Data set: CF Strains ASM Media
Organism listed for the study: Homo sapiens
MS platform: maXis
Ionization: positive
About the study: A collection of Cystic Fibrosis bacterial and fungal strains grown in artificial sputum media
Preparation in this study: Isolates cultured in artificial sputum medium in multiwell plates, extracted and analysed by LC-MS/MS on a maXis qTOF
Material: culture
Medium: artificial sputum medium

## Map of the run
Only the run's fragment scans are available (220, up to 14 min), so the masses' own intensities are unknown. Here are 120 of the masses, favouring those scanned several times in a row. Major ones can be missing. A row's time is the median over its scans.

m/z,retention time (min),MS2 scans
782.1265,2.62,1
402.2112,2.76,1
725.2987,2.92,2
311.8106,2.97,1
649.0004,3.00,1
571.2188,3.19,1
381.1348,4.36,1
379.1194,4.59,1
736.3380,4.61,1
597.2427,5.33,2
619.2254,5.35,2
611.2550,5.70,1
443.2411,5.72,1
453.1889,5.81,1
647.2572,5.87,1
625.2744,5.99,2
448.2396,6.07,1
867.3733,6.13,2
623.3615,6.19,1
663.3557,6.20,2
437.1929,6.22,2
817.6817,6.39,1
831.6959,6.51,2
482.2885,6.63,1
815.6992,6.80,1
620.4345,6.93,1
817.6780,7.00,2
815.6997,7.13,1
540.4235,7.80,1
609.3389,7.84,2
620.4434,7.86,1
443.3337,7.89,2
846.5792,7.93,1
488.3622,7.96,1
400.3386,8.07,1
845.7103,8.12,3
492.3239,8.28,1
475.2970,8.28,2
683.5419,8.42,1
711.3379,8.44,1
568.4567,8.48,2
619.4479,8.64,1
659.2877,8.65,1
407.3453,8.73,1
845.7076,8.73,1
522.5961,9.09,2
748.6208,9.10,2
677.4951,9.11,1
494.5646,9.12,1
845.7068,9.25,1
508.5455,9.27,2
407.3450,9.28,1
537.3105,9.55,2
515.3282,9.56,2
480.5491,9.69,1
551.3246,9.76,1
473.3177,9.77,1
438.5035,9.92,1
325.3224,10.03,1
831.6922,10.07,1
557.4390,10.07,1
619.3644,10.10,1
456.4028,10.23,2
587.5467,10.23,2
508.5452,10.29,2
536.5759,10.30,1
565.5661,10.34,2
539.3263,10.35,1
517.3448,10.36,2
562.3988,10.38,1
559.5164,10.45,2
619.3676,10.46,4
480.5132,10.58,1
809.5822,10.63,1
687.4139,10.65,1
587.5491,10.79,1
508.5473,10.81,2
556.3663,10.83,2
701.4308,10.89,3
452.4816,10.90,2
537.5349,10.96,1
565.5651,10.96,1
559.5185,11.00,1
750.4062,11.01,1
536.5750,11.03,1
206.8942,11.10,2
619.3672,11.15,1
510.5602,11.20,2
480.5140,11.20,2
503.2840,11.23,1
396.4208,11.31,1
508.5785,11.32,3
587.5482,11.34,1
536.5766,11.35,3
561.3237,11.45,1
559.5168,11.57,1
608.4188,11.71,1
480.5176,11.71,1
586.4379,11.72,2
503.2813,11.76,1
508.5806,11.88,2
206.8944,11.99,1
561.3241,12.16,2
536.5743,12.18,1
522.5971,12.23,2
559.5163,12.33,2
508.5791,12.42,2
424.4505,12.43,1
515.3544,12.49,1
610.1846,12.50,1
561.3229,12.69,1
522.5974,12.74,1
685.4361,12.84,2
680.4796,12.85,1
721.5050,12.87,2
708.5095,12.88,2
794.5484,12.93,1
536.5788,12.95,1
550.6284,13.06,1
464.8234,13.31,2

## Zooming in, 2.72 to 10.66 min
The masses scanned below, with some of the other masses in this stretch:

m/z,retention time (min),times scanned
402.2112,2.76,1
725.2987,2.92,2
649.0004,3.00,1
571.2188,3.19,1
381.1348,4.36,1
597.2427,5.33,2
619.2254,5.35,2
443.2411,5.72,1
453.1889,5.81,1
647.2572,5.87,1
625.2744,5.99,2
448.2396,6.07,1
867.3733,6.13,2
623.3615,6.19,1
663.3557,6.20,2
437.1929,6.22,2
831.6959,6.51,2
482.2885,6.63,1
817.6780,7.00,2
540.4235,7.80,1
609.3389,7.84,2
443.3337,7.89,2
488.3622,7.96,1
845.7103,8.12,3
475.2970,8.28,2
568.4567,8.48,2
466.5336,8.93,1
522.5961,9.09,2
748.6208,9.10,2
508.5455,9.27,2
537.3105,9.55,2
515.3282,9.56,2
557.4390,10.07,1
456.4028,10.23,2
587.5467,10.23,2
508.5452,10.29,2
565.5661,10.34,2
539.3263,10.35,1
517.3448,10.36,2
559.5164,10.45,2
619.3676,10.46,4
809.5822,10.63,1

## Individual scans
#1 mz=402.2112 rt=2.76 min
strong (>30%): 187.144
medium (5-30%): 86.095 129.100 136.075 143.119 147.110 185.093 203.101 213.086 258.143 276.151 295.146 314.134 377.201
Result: By mass alone: 143.119 C7H15N2O+.

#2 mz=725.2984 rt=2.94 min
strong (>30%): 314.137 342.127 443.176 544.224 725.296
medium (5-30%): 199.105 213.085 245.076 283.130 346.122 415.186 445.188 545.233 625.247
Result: Losses from the precursor: C6H12O6 to 545.233.

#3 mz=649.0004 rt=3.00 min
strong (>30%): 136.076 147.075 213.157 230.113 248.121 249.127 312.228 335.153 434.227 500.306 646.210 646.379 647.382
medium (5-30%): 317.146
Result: Not annotated.

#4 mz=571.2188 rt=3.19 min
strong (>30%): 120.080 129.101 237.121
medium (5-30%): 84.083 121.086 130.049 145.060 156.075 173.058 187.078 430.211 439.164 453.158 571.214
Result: By mass alone: 145.060 C5H9N2O3+.

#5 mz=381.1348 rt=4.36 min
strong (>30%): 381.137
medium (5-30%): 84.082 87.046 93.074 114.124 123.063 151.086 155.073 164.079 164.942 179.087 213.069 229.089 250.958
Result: By mass alone: 84.082 C5H10N+. Often a marker: 84.082 (lysine or pipecolate immonium); isomers are possible.

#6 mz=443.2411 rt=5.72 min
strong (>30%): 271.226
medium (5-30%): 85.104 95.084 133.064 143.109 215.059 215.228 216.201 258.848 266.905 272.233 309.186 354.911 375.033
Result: Probably LPG 13:0, C19H39O9P, as [M+H]+. Estimated probability 0.74.
Peak assignments: 133.064 C9H9O+; 271.226 C16H31O3+

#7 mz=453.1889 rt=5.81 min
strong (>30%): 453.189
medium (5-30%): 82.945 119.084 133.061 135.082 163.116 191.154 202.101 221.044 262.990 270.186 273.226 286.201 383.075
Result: Best ion formula, uncertain: C24H30NaO7+. This scan alone may not settle the call.

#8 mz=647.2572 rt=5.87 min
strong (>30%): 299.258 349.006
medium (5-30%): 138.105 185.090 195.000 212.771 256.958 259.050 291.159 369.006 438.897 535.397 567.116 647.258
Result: C24H50NaO14P2+; most likely C24H50O14P2 as [M+Na]+. No structure assigned. Another ion of the same compound would help confirm this. Estimated probability 0.78.
Peak assignments: 256.958 C3H8NaO8P2+; 299.258 C18H35O3+; 647.258 C24H50NaO14P2+ precursor

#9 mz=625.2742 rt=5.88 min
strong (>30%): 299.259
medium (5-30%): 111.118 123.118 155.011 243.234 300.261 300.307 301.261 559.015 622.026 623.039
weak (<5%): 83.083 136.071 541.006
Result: C24H51O14P2+; most likely C24H50O14P2 as [M+H]+. No structure assigned. Estimated probability 0.79.
Structure candidates for C24H50O14P2 [M+H]+, most likely first: CCC(C)CCCCCCCCCCC(=O)OCC(O)COP(=O)(O)OCC(O)COP(=O)(O)OCC(O)CO (in silico), p=0.09; CC(C)CCCCCCCCCCCC(=O)OCC(O)COP(=O)(O)OCC(O)COP(=O)(O)OCC(O)CO (in silico), p=0.05; CCCCCCCCCCCCCCC(=O)OCC(O)COP(=O)(O)OCC(O)COP(=O)(O)OCC(O)CO (in silico), p=0.04; none of these, p=0.82
Peak assignments: 111.118 C8H15+; 123.118 C9H15+; 243.234 C15H31O2+; 299.259 C18H35O3+

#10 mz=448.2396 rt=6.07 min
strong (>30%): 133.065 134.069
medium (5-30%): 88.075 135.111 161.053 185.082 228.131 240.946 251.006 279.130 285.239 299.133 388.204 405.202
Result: By mass alone: 88.075 C4H10NO+.

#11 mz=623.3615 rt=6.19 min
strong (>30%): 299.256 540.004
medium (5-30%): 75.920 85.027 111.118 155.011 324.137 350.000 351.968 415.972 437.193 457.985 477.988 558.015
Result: Losses from the precursor: C12H20O10 to 299.256. By mass alone: 111.118 C8H15+.

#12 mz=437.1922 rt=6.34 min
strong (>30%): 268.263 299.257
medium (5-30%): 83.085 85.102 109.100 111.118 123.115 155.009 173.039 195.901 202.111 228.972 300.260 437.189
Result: By mass alone: 111.118 C8H15+, 85.102 C6H13+, 83.085 C6H11+.

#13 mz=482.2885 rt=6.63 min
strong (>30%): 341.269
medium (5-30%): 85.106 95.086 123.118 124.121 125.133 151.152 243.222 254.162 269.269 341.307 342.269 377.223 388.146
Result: Losses from the precursor: C2H8NO4P to 341.269. By mass alone: 125.133 C9H17+, 123.118 C9H15+, 95.086 C7H11+. Candidate ion formulas, none certain: C22H45NO8P+, score 0.24.

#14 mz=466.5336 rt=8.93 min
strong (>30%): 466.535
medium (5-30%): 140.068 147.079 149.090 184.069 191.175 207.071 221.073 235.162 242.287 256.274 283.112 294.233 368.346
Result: Best ion formula, uncertain: C32H68N+. This scan alone may not settle the call.

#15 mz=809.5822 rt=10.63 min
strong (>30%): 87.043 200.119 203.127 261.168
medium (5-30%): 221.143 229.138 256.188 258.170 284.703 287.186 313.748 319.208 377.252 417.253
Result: By mass alone: 87.043 C4H7O2+.

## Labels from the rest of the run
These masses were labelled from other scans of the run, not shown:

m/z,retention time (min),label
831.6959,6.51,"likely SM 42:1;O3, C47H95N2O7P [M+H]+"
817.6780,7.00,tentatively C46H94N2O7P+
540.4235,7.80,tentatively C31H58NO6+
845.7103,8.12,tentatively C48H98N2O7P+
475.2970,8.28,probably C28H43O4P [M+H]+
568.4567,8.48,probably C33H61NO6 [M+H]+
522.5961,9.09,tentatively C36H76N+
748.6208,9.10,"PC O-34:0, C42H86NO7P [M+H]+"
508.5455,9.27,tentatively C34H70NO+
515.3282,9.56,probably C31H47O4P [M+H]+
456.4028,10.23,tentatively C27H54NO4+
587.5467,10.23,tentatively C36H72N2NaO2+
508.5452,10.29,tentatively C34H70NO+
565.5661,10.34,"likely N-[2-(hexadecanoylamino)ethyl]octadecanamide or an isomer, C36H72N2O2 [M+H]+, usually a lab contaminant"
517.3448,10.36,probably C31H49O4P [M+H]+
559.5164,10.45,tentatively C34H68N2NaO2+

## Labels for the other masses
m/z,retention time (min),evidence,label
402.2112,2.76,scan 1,no label
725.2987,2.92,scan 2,no label
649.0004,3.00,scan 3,no label
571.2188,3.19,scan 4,no label
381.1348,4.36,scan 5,no label
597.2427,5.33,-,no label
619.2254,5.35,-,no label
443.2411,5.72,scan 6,"likely LPG 13:0, C19H39O9P [M+H]+, often an added standard"
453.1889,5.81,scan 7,tentatively C24H30NaO7+
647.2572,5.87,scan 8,probably C24H50O14P2 [M+Na]+
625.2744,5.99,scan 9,probably C24H50O14P2 [M+H]+
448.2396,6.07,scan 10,no label
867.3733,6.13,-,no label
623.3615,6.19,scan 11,no label
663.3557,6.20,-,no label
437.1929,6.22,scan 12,no label
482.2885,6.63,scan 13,no label
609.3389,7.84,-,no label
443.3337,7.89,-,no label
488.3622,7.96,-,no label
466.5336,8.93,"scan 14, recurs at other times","tentatively C32H68N+ (perhaps background, or a peak's tail)"
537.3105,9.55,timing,probably [M+Na]+ of the molecule that gives 515.3282 (C31H47O4P)
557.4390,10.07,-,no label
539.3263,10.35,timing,probably [M+Na]+ of the molecule that gives 517.3448 (C31H49O4P)
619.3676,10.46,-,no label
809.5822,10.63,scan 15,no label

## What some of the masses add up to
- At 9.56 min, 2 masses probably come from one molecule, C31H47O4P: 515.3282 [M+H]+ and 537.3105 [M+Na]+.
- At 10.36 min, 2 masses probably come from one molecule, C31H49O4P: 517.3448 [M+H]+ and 539.3263 [M+Na]+.